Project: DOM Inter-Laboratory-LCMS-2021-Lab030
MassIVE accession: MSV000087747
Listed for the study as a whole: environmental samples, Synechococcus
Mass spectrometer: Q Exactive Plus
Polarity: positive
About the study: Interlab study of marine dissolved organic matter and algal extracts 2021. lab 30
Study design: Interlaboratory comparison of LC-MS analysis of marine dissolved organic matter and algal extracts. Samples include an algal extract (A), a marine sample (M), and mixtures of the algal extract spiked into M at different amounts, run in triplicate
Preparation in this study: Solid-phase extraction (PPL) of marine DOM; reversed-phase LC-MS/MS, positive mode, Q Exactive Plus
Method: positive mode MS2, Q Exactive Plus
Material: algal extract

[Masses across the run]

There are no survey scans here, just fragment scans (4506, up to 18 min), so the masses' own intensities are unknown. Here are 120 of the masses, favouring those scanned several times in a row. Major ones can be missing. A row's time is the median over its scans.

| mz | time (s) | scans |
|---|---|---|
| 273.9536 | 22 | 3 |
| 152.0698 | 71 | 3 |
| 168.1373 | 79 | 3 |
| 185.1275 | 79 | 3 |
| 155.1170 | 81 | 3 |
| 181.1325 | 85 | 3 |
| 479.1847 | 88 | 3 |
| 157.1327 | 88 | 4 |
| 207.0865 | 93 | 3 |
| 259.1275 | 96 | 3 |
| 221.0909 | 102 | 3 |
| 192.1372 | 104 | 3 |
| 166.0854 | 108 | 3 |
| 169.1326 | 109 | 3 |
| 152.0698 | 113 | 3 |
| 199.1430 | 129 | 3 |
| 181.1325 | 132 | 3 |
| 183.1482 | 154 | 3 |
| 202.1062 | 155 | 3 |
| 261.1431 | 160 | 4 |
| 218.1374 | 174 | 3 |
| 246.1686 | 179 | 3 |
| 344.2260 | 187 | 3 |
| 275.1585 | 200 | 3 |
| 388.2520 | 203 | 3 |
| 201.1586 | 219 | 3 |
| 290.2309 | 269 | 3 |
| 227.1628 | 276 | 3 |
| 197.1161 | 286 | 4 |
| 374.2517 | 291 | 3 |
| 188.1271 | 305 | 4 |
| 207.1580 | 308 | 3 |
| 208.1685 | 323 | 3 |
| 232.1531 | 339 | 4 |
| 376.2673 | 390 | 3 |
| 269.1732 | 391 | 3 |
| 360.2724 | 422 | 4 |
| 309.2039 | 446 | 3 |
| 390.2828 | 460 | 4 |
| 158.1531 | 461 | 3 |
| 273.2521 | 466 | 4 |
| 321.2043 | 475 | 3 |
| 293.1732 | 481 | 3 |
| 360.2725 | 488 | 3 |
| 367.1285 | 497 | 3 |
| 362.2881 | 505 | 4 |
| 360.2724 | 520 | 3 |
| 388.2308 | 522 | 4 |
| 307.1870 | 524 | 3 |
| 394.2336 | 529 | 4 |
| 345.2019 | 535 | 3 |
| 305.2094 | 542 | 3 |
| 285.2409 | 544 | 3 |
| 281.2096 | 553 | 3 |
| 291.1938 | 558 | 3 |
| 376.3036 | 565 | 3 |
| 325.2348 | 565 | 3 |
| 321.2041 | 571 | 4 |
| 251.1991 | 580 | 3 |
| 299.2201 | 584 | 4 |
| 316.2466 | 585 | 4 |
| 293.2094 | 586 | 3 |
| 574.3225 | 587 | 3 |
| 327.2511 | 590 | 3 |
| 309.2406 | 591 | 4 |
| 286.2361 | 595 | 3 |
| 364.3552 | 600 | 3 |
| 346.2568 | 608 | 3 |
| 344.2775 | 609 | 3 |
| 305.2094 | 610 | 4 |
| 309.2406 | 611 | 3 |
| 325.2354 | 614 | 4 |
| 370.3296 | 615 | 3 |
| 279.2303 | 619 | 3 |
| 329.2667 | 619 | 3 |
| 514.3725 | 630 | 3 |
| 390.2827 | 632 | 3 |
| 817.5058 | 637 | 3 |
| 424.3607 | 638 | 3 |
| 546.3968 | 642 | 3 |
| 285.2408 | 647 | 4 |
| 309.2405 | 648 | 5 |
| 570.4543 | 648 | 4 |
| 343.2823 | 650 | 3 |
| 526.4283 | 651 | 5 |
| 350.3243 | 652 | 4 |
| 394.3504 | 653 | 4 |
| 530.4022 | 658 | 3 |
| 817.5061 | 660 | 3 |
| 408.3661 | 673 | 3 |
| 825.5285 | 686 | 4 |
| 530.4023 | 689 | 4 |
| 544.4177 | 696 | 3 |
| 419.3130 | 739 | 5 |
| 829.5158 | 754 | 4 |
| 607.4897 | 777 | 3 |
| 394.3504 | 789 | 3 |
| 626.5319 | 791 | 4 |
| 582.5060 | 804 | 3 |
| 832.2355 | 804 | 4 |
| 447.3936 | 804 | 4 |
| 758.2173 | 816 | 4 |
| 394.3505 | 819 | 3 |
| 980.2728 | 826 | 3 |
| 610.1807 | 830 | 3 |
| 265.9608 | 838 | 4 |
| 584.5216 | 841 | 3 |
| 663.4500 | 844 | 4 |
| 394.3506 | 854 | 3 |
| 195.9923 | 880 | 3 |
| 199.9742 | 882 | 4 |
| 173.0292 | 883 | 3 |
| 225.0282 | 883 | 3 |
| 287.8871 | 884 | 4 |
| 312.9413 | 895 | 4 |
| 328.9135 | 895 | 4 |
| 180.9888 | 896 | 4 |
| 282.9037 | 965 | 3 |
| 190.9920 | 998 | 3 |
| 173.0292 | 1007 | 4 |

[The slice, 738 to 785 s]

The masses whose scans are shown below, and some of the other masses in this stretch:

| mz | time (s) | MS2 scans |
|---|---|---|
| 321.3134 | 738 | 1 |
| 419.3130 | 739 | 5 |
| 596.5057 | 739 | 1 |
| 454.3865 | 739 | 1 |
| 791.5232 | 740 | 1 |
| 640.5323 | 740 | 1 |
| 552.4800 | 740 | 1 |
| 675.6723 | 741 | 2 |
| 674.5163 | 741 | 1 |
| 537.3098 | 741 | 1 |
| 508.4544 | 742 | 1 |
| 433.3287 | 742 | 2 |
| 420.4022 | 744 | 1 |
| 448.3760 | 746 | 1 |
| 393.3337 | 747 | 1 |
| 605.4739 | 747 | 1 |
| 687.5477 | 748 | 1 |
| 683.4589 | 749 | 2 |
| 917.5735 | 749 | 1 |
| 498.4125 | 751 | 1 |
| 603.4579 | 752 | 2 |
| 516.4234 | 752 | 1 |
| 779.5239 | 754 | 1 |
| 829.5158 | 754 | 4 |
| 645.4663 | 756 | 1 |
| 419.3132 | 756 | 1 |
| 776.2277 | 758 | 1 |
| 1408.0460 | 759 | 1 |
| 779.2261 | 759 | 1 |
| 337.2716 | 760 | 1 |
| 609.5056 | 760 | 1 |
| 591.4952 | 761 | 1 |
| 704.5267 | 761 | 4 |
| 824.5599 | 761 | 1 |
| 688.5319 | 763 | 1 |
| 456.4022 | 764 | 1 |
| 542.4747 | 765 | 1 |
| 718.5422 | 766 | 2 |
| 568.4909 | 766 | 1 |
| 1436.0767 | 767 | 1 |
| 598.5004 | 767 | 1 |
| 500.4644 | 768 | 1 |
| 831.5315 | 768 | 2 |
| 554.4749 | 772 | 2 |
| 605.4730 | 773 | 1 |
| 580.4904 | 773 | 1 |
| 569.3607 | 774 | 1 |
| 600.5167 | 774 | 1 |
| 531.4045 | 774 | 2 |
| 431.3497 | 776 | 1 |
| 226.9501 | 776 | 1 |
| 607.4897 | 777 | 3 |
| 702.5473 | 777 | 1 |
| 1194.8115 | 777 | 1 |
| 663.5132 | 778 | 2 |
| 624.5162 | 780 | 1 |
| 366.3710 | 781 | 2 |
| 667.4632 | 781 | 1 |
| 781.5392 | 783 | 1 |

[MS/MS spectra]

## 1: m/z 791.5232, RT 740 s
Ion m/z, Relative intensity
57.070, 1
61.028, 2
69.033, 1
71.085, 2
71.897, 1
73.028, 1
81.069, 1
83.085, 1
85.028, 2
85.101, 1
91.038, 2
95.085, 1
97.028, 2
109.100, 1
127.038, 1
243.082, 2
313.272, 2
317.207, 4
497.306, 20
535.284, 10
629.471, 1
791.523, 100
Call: Best ion formula, uncertain: C43H76NaO11+.
Fragment ions:
57.070 = C4H9+
61.028 = C2H5O2+
71.085 = C5H11+
73.028 = C3H5O2+
81.069 = C6H9+
85.028 = C4H5O2+
85.101 = C6H13+
91.038 = C3H7O3+
95.085 = C7H11+
97.028 = C5H5O2+
127.038 = C6H7O3+
243.082 = C9H16NaO6+
313.272 = C19H37O3+
317.207 = C18H30NaO3+
497.306 = C25H46NaO8+
535.284 = C27H44NaO9+
629.471 = C37H66NaO6+
791.523 = C43H76NaO11+ (precursor)

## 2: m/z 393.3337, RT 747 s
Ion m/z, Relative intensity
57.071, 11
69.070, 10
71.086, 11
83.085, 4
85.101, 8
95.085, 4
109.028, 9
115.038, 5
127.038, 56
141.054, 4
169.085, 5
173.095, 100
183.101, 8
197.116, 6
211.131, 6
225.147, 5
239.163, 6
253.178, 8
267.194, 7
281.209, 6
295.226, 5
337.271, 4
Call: Small ions: 127.038 C6H7O3+, 109.028 C6H5O2+, 85.101 C6H13+. Formula: undetermined. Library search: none.

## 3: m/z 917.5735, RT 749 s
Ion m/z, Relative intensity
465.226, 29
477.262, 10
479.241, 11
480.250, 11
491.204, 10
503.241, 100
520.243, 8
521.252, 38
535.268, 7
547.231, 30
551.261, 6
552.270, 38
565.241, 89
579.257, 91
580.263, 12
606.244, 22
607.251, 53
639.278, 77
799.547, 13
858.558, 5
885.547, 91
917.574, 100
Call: Best ion formula, uncertain: C56H77N4O7+.
Fragment ions:
479.241 = C30H31N4O2+
480.250 = C32H34NO3+
503.241 = C32H31N4O2+
521.252 = C32H33N4O3+
535.268 = C33H35N4O3+
547.231 = C33H31N4O4+
551.261 = C33H35N4O4+
565.241 = C33H33N4O5+
579.257 = C34H35N4O5+
580.263 = C34H36N4O5+•
607.251 = C35H35N4O6+
639.278 = C36H39N4O7+
885.547 = C55H73N4O6+ (CH4O lost)
917.574 = C56H77N4O7+ (precursor)
Chance of each structure for C56H76N4O7 [M+H]+:
C=Cc1c(C)c2cc3nc(c4c5nc(cc6[nH]c(cc1[nH]2)c(C)c6CC)C(C)=C5C(=O)OC4(OC)C(=O)OC)C(CCC(=O)OCC=C(C)CCCC(C)CCCC(C)CCCC(C)C)C3C: 0.27
C=Cc1c2[nH]c(c1C)C=C1N=C(C(=C(O)C(=O)OC)C3=NC(=CC4=NC(=C2)C(C)=C4CC)C(C)=C3C(=O)OC)C(CCC(=O)OCC=C(C)CCCC(C)CCCC(C)CCCC(C)C)C1C: 0.04
not listed: 0.69

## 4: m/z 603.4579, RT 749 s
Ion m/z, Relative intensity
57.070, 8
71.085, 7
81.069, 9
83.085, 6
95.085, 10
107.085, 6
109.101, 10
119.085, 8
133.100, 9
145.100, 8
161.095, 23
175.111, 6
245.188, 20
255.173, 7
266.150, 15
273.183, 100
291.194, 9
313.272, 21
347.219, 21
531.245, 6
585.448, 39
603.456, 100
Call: Best ion formula, uncertain: C37H63O6+.
Fragment ions:
57.070 = C4H9+
71.085 = C5H11+
81.069 = C6H9+
83.085 = C6H11+
95.085 = C7H11+
107.085 = C8H11+
109.101 = C8H13+
119.085 = C9H11+
133.100 = C10H13+
145.100 = C11H13+
161.095 = C11H13O+
175.111 = C12H15O+
245.188 = C17H25O+
255.173 = C18H23O+
266.150 = C15H22O4+•
273.183 = C18H25O2+
291.194 = C18H27O3+
313.272 = C19H37O3+
347.219 = C21H31O4+
585.448 = C37H61O5+ (H2O lost)
603.456 = C37H63O6+ (precursor)

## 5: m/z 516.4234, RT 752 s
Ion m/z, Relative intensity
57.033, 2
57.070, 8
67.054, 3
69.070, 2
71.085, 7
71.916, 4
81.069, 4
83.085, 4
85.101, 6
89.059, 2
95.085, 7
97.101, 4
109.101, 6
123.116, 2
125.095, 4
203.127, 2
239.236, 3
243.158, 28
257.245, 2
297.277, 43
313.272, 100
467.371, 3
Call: Best ion formula, uncertain: C29H58NO6+.
Fragment ions:
57.070 = C4H9+
71.085 = C5H11+
83.085 = C6H11+
85.101 = C6H13+
95.085 = C7H11+
97.101 = C7H13+
109.101 = C8H13+
125.095 = C8H13O+
243.158 = C13H23O4+
297.277 = C19H37O2+
313.272 = C19H37O3+

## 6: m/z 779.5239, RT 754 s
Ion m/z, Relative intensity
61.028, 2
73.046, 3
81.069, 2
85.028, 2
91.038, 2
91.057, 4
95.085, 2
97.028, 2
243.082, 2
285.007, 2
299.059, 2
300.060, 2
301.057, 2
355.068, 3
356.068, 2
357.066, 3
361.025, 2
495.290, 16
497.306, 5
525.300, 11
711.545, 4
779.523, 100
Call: Small ions: 97.028 C5H5O2+, 95.085 C7H11+, 91.038 C3H7O3+, 85.028 C4H5O2+, 81.069 C6H9+, 61.028 C2H5O2+. Formula: undetermined. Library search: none.

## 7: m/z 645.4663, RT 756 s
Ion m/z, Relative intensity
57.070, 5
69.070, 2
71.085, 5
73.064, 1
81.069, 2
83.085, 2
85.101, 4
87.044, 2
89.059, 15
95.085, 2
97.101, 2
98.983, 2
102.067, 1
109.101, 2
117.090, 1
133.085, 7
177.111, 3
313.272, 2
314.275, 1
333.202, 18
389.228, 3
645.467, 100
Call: Likely formula C37H66O7 ([M+Na]+, ion C37H66NaO7+). This ion alone may not settle the call.
Fragment ions:
57.070 = C4H9+
69.070 = C5H9+
71.085 = C5H11+
73.064 = C4H9O+
81.069 = C6H9+
83.085 = C6H11+
85.101 = C6H13+
87.044 = C4H7O2+
95.085 = C7H11+
97.101 = C7H13+
109.101 = C8H13+
117.090 = C6H13O2+
313.272 = C19H37O3+
333.202 = C18H30NaO4+
389.228 = C21H34NaO5+
645.467 = C37H66NaO7+ (precursor)

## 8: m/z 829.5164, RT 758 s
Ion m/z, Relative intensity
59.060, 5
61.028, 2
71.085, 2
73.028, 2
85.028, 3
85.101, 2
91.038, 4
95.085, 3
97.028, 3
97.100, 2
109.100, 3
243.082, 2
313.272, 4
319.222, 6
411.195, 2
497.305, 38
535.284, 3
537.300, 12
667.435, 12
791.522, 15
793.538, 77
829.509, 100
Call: Small ions: 91.038 C3H7O3+, 59.060 C2H7N2+. Formula: undetermined. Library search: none.

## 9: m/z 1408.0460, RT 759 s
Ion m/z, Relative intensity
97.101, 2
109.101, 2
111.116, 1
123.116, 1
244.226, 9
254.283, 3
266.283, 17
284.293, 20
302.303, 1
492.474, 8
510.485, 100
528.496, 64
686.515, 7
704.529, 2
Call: Best ion formula, uncertain: C76H147N2O20+.
Fragment ions:
244.226 = C14H30NO2+
266.283 = C18H36N+
284.293 = C18H38NO+
492.474 = C32H62NO2+
510.485 = C32H64NO3+

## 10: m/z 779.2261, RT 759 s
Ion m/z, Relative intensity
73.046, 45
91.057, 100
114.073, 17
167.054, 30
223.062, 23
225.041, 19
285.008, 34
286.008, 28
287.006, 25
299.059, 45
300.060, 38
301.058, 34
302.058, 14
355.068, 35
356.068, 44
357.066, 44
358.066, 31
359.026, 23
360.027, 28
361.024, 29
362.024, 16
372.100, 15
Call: Formula: undetermined. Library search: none.

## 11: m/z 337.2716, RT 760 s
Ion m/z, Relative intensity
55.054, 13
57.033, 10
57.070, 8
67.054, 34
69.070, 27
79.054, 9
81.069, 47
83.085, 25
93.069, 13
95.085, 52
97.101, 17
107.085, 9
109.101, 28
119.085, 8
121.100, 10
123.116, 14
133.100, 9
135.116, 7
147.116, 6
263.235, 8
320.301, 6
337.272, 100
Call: Ion formula C21H37O3+; adduct and structure open.
Fragment ions:
55.054 = C4H7+
57.033 = C3H5O+
57.070 = C4H9+
67.054 = C5H7+
69.070 = C5H9+
79.054 = C6H7+
81.069 = C6H9+
83.085 = C6H11+
93.069 = C7H9+
95.085 = C7H11+
97.101 = C7H13+
107.085 = C8H11+
109.101 = C8H13+
119.085 = C9H11+
121.100 = C9H13+
123.116 = C9H15+
133.100 = C10H13+
135.116 = C10H15+
147.116 = C11H15+
263.235 = C18H31O+ (C3H6O2 lost)
337.272 = C21H37O3+ (precursor)

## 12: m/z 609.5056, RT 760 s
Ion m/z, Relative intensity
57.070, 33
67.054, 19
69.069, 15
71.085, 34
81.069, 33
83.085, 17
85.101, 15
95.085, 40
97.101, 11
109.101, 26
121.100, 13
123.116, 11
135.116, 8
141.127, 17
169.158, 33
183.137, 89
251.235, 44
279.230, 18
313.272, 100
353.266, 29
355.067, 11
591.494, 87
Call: Likely formula C37H68O6 ([M+H]+, ion C37H69O6+).
Fragment ions:
57.070 = C4H9+
67.054 = C5H7+
69.069 = C5H9+
71.085 = C5H11+
81.069 = C6H9+
83.085 = C6H11+
85.101 = C6H13+
95.085 = C7H11+
97.101 = C7H13+
109.101 = C8H13+
121.100 = C9H13+
123.116 = C9H15+
135.116 = C10H15+
141.127 = C9H17O+
169.158 = C11H21O+
183.137 = C11H19O2+
251.235 = C17H31O+
279.230 = C18H31O2+
313.272 = C19H37O3+
353.266 = C21H37O4+
591.494 = C37H67O5+ (H2O lost)

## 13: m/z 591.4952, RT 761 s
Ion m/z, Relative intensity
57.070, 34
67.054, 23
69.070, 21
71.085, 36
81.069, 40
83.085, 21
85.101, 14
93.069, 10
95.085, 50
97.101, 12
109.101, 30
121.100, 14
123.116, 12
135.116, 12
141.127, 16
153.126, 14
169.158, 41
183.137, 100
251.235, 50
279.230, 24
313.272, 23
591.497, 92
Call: Comes out with scan 12, and the two masses fit one molecule, C37H68O6, as [M+H]+ there and [M+H-H2O]+ here. That would make the ion C37H67O5+.
Fragment ions:
57.070 = C4H9+
67.054 = C5H7+
69.070 = C5H9+
71.085 = C5H11+
81.069 = C6H9+
83.085 = C6H11+
85.101 = C6H13+
93.069 = C7H9+
95.085 = C7H11+
97.101 = C7H13+
109.101 = C8H13+
121.100 = C9H13+
123.116 = C9H15+
135.116 = C10H15+
141.127 = C9H17O+
153.126 = C10H17O+
169.158 = C11H21O+
183.137 = C11H19O2+
251.235 = C17H31O+
279.230 = C18H31O2+
313.272 = C19H37O3+
591.497 = C37H67O5+ (precursor)

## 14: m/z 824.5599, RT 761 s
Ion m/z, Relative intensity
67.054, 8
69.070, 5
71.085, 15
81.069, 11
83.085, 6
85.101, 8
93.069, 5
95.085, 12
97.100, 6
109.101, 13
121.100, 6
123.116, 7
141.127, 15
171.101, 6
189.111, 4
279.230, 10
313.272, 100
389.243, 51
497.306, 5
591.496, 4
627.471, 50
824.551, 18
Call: Small ions: 171.101 C9H15O3+, 141.127 C9H17O+, 123.116 C9H15+, 121.100 C9H13+, 109.101 C8H13+, 97.100 C7H13+, 95.085 C7H11+, 85.101 C6H13+, 83.085 C6H11+, 81.069 C6H9+, 71.085 C5H11+, 69.070 C5H9+, 67.054 C5H7+. Formula: undetermined. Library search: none.

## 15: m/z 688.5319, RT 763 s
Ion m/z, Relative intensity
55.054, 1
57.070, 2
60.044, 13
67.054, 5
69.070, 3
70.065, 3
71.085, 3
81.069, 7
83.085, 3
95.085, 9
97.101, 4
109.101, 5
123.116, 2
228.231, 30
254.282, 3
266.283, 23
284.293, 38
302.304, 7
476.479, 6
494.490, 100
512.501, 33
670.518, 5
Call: Likely alpha-glucuronyl ceramide, CCCCCCCCCCCCCCCC(O)C(COC1OC(C(=O)O)C(O)C(O)C1O)NC(=O)CCCCCCCCCCCCC or a close isomer (C38H73NO9, [M+H]+).
Fragment ions:
60.044 = C2H6NO+
67.054 = C5H7+
81.069 = C6H9+
95.085 = C7H11+
97.101 = C7H13+
109.101 = C8H13+
228.231 = C14H30NO+
266.283 = C18H36N+
284.293 = C18H38NO+
302.304 = C18H40NO2+
476.479 = C32H62NO+
494.490 = C32H64NO2+
512.501 = C32H66NO3+

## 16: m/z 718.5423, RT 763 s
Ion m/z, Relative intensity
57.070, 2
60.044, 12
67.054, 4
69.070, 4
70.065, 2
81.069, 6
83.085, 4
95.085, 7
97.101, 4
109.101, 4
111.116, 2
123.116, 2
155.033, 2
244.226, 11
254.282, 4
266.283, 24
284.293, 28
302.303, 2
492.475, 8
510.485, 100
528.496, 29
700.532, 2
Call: Likely formula C39H75NO10 ([M+H]+, ion C39H76NO10+). Class: Sphingolipids.
Fragment ions:
60.044 = C2H6NO+
81.069 = C6H9+
83.085 = C6H11+
95.085 = C7H11+
97.101 = C7H13+
244.226 = C14H30NO2+
254.282 = C17H36N+
266.283 = C18H36N+
284.293 = C18H38NO+
492.475 = C32H62NO2+
510.485 = C32H64NO3+
528.496 = C32H66NO4+
Chance of each structure for C39H75NO10 [M+H]+:
CCCCCCCCCCCCCCCC(O)C(COC1OC(C(=O)OC)C(O)C(O)C1O)NC(=O)C(O)CCCCCCCCCCCC: 0.16
not listed: 0.84

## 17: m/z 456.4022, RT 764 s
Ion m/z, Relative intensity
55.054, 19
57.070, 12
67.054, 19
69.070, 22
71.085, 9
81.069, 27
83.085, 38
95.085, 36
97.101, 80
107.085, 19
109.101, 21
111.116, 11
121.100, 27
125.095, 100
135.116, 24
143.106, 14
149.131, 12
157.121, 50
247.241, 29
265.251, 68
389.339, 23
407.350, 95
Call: Ion formula C27H54NO4+; adduct and structure open.
Fragment ions:
55.054 = C4H7+
57.070 = C4H9+
67.054 = C5H7+
69.070 = C5H9+
71.085 = C5H11+
81.069 = C6H9+
83.085 = C6H11+
95.085 = C7H11+
97.101 = C7H13+
107.085 = C8H11+
109.101 = C8H13+
111.116 = C8H15+
121.100 = C9H13+
125.095 = C8H13O+
135.116 = C10H15+
143.106 = C8H15O2+
149.131 = C11H17+
157.121 = C9H17O2+
247.241 = C18H31+
265.251 = C18H33O+
389.339 = C26H45O2+
407.350 = C26H47O3+

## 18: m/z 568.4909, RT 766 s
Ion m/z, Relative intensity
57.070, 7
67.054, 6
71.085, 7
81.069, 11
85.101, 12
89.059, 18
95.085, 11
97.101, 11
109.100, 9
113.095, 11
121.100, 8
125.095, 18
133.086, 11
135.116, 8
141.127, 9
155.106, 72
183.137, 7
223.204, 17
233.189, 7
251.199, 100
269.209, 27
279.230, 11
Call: Best ion formula, uncertain: C34H66NO5+.
Fragment ions:
57.070 = C4H9+
67.054 = C5H7+
71.085 = C5H11+
81.069 = C6H9+
85.101 = C6H13+
95.085 = C7H11+
97.101 = C7H13+
109.100 = C8H13+
113.095 = C7H13O+
121.100 = C9H13+
125.095 = C8H13O+
135.116 = C10H15+
141.127 = C9H17O+
155.106 = C9H15O2+
183.137 = C11H19O2+
223.204 = C15H27O+
233.189 = C16H25O+
251.199 = C16H27O2+
269.209 = C16H29O3+
279.230 = C18H31O2+

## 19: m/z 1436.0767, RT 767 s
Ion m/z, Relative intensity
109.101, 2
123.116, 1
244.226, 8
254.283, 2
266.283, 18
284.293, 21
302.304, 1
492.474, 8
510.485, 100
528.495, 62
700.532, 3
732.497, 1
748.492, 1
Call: Comes out with scan 16, and the two masses fit one molecule, C39H75NO10, as [M+H]+ there and [2M+H]+ here. [2M+H]+ of C39H75NO10; a weak lead is CCCCCCCCCCCCCCCC(O)C(COC1OC(C(=O)O)C(O)C(O)C1O)NC(=O)C(O)CCCCCCCCCCCCC or something close to it. Class: Sphingolipids. This ion alone may not settle the call.
Fragment ions:
244.226 = C14H30NO2+
266.283 = C18H36N+
284.293 = C18H38NO+
492.474 = C32H62NO2+
510.485 = C32H64NO3+

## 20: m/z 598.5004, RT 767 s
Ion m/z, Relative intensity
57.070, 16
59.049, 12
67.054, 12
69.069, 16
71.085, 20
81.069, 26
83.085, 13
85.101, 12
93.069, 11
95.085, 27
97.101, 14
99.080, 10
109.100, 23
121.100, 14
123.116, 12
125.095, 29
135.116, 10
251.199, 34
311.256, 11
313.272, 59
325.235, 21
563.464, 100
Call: Best ion formula, uncertain: C35H68NO6+.
Fragment ions:
57.070 = C4H9+
59.049 = C3H7O+
67.054 = C5H7+
69.069 = C5H9+
71.085 = C5H11+
81.069 = C6H9+
83.085 = C6H11+
85.101 = C6H13+
93.069 = C7H9+
95.085 = C7H11+
97.101 = C7H13+
99.080 = C6H11O+
109.100 = C8H13+
121.100 = C9H13+
123.116 = C9H15+
125.095 = C8H13O+
135.116 = C10H15+
251.199 = C16H27O2+
311.256 = C19H35O3+
313.272 = C19H37O3+
325.235 = C19H33O4+
563.464 = C35H63O5+ (H2O + NH3 lost)

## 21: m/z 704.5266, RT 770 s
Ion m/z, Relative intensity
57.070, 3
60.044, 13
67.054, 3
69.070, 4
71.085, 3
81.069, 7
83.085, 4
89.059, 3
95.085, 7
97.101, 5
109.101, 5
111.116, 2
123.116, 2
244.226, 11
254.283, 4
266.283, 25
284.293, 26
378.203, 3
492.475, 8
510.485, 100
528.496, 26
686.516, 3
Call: [M+H]+ of C38H73NO10; a weak lead is Alpha-Galactouronosylceramide II, CCCCCCCCCCCCCCCC(O)C(COC1OC(C(=O)O)C(O)C(O)C1O)NC(=O)C(O)CCCCCCCCCCCC or something close to it.
Fragment ions:
60.044 = C2H6NO+
69.070 = C5H9+
81.069 = C6H9+
83.085 = C6H11+
95.085 = C7H11+
97.101 = C7H13+
109.101 = C8H13+
244.226 = C14H30NO2+
266.283 = C18H36N+
284.293 = C18H38NO+
492.475 = C32H62NO2+
510.485 = C32H64NO3+
528.496 = C32H66NO4+

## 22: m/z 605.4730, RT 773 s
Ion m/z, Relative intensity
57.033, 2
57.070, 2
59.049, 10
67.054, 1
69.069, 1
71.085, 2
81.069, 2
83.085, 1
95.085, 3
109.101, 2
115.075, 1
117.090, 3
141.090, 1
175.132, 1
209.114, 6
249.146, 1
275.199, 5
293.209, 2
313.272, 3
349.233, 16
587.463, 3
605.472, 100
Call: Best ion formula, uncertain: C35H66NaO6+.
Fragment ions:
57.033 = C3H5O+
57.070 = C4H9+
59.049 = C3H7O+
67.054 = C5H7+
69.069 = C5H9+
71.085 = C5H11+
81.069 = C6H9+
83.085 = C6H11+
95.085 = C7H11+
109.101 = C8H13+
115.075 = C6H11O2+
117.090 = C6H13O2+
141.090 = C8H13O2+
175.132 = C9H19O3+
209.114 = C10H18NaO3+
249.146 = C15H21O3+
275.199 = C18H27O2+
293.209 = C18H29O3+
313.272 = C19H37O3+
349.233 = C19H34NaO4+
605.472 = C35H66NaO6+ (precursor)

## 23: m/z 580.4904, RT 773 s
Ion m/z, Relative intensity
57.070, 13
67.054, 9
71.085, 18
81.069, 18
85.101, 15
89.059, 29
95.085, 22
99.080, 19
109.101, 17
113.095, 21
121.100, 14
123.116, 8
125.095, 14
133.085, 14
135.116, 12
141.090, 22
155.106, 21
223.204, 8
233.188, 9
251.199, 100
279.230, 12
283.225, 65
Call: Best ion formula, uncertain: C35H66NO5+.
Fragment ions:
57.070 = C4H9+
67.054 = C5H7+
71.085 = C5H11+
81.069 = C6H9+
85.101 = C6H13+
95.085 = C7H11+
99.080 = C6H11O+
109.101 = C8H13+
113.095 = C7H13O+
121.100 = C9H13+
123.116 = C9H15+
125.095 = C8H13O+
135.116 = C10H15+
141.090 = C8H13O2+
155.106 = C9H15O2+
223.204 = C15H27O+
233.188 = C16H25O+
251.199 = C16H27O2+
279.230 = C18H31O2+
283.225 = C17H31O3+

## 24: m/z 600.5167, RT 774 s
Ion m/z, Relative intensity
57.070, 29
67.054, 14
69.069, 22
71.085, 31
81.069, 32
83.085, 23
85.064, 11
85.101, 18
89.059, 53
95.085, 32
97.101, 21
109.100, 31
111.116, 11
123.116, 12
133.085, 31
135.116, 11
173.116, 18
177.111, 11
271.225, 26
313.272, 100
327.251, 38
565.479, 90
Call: Best ion formula, uncertain: C35H70NO6+.
Fragment ions:
57.070 = C4H9+
67.054 = C5H7+
69.069 = C5H9+
71.085 = C5H11+
81.069 = C6H9+
83.085 = C6H11+
85.064 = C5H9O+
85.101 = C6H13+
95.085 = C7H11+
97.101 = C7H13+
109.100 = C8H13+
111.116 = C8H15+
123.116 = C9H15+
135.116 = C10H15+
173.116 = C9H17O3+
271.225 = C16H31O3+
313.272 = C19H37O3+
327.251 = C19H35O4+
565.479 = C35H65O5+ (H2O + NH3 lost)

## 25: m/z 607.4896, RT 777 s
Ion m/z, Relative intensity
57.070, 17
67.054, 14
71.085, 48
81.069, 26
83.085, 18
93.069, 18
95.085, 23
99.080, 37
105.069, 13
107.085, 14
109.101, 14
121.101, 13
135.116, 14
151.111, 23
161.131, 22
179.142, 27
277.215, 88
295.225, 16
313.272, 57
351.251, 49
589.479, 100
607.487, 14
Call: Best ion formula, uncertain: C37H67O6+.
Fragment ions:
57.070 = C4H9+
67.054 = C5H7+
71.085 = C5H11+
81.069 = C6H9+
83.085 = C6H11+
93.069 = C7H9+
95.085 = C7H11+
99.080 = C6H11O+
105.069 = C8H9+
107.085 = C8H11+
109.101 = C8H13+
121.101 = C9H13+
135.116 = C10H15+
151.111 = C10H15O+
161.131 = C12H17+
179.142 = C12H19O+
277.215 = C18H29O2+
295.225 = C18H31O3+
313.272 = C19H37O3+
351.251 = C21H35O4+
589.479 = C37H65O5+ (H2O lost)
607.487 = C37H67O6+ (precursor)

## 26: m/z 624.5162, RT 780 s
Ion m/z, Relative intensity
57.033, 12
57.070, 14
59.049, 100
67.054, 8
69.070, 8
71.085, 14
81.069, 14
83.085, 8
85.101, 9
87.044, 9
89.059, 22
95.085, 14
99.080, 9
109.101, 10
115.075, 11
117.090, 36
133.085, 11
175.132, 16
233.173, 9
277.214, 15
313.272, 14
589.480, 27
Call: Best ion formula, uncertain: C37H70NO6+.
Fragment ions:
57.033 = C3H5O+
57.070 = C4H9+
59.049 = C3H7O+
67.054 = C5H7+
69.070 = C5H9+
71.085 = C5H11+
81.069 = C6H9+
83.085 = C6H11+
85.101 = C6H13+
87.044 = C4H7O2+
95.085 = C7H11+
99.080 = C6H11O+
109.101 = C8H13+
115.075 = C6H11O2+
117.090 = C6H13O2+
175.132 = C9H19O3+
233.173 = C12H25O4+
277.214 = C18H29O2+
313.272 = C19H37O3+
589.480 = C37H65O5+ (H2O + NH3 lost)

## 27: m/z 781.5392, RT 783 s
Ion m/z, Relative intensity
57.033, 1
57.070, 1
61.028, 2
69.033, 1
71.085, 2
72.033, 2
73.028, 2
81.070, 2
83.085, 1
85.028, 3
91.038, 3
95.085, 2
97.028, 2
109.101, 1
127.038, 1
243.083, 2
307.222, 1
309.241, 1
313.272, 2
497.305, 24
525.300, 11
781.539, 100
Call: Small ions: 127.038 C6H7O3+, 109.101 C8H13+, 97.028 C5H5O2+, 95.085 C7H11+, 91.038 C3H7O3+, 85.028 C4H5O2+, 81.070 C6H9+, 73.028 C3H5O2+, 71.085 C5H11+, 61.028 C2H5O2+, 57.070 C4H9+. Formula: undetermined. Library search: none.

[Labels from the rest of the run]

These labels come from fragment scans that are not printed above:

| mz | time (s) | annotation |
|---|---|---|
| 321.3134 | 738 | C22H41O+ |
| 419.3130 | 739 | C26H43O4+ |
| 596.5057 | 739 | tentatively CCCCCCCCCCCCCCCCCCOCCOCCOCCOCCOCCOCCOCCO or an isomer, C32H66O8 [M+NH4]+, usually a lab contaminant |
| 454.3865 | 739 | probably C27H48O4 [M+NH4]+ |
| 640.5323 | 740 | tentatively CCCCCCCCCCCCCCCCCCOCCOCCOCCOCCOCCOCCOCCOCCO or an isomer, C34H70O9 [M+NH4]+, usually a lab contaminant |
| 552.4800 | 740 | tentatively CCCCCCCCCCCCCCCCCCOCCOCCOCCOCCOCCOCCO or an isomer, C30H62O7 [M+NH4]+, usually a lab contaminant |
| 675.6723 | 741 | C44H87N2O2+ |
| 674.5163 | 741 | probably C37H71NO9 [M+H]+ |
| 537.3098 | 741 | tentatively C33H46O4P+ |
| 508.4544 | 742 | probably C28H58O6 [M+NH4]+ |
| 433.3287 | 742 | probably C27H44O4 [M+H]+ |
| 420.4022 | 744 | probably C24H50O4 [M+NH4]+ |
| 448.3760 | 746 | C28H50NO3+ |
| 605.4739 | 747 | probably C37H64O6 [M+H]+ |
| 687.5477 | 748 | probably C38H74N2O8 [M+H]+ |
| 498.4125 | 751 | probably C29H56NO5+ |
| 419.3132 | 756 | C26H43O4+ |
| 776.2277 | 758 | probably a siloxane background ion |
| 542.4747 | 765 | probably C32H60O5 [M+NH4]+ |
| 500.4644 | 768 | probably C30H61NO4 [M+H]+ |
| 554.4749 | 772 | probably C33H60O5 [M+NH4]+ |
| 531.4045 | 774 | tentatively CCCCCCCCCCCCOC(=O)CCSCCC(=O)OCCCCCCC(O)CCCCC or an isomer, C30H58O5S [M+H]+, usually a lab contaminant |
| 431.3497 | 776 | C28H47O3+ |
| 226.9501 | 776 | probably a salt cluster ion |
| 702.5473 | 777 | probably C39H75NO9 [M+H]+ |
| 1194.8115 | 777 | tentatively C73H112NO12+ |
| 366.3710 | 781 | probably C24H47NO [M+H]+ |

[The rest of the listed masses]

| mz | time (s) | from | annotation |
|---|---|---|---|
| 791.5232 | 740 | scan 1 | tentatively C43H76NaO11+ |
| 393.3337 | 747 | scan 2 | no label |
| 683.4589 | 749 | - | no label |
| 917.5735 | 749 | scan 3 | tentatively C56H77N4O7+ |
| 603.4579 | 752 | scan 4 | tentatively C37H63O6+ |
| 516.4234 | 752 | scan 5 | tentatively C29H58NO6+ |
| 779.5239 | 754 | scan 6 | no label |
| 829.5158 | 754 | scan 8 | no label |
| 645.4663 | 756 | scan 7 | probably C37H66O7 [M+Na]+ |
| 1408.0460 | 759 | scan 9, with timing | probably [2M+H]+ of the molecule that gives 704.5267 (tentatively Alpha-Galactouronosylceramide II or an isomer) |
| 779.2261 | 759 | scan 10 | no label |
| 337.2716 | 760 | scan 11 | C21H37O3+ |
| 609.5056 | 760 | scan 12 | probably C37H68O6 [M+H]+ |
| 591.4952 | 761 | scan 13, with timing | probably [M+H-H2O]+ of the molecule that gives 609.5056 (C37H68O6) |
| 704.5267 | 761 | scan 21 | tentatively Alpha-Galactouronosylceramide II or an isomer, C38H73NO10 [M+H]+ |
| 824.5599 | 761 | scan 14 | no label |
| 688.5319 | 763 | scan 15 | likely alpha-glucuronyl ceramide or an isomer, C38H73NO9 [M+H]+ |
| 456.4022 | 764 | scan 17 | C27H54NO4+ |
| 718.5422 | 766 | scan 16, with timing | probably [M+H]+ of the molecule that gives 1436.0767 (C39H75NO10) |
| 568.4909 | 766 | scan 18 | tentatively C34H66NO5+ |
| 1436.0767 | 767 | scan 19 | tentatively CCCCCCCCCCCCCCCC(O)C(COC1OC(C(=O)O)C(O)C(O)C1O)NC(=O)C(O)CCCCCCCCCCCCC or an isomer, C39H75NO10 [2M+H]+ |
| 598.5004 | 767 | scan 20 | tentatively C35H68NO6+ |
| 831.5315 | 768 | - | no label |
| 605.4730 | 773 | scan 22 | tentatively C35H66NaO6+ |
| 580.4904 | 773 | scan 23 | tentatively C35H66NO5+ |
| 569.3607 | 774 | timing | probably [M+K]+ of the molecule that gives 531.4045 (tentatively CCCCCCCCCCCCOC(=O)CCSCCC(=O)OCCCCCCC(O)CCCCC or an isomer), usually a lab contaminant |
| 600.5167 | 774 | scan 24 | tentatively C35H70NO6+ |
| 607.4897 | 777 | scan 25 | tentatively C37H67O6+ |
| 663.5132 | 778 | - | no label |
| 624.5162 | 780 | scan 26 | tentatively C37H70NO6+ |
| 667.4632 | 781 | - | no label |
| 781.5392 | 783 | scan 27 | no label |

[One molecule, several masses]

- At 760 s, 2 masses probably come from one molecule, C37H68O6: 609.5056 [M+H]+ and 591.4952 [M+H-H2O]+.
- At 761 s, 2 masses probably come from one molecule, tentatively Alpha-Galactouronosylceramide II or an isomer (C38H73NO10): 704.5267 [M+H]+ and 1408.0460 [2M+H]+.
- At 767 s, 2 masses probably come from one molecule, tentatively CCCCCCCCCCCCCCCC(O)C(COC1OC(C(=O)O)C(O)C(O)C1O)NC(=O)C(O)CCCCCCCCCCCCC or an isomer (C39H75NO10): 1436.0767 [2M+H]+ and 718.5422 [M+H]+.
- At 774 s, 2 masses probably come from one molecule, tentatively CCCCCCCCCCCCOC(=O)CCSCCC(=O)OCCCCCCC(O)CCCCC or an isomer (C30H58O5S), usually a lab contaminant: 531.4045 [M+H]+ and 569.3607 [M+K]+.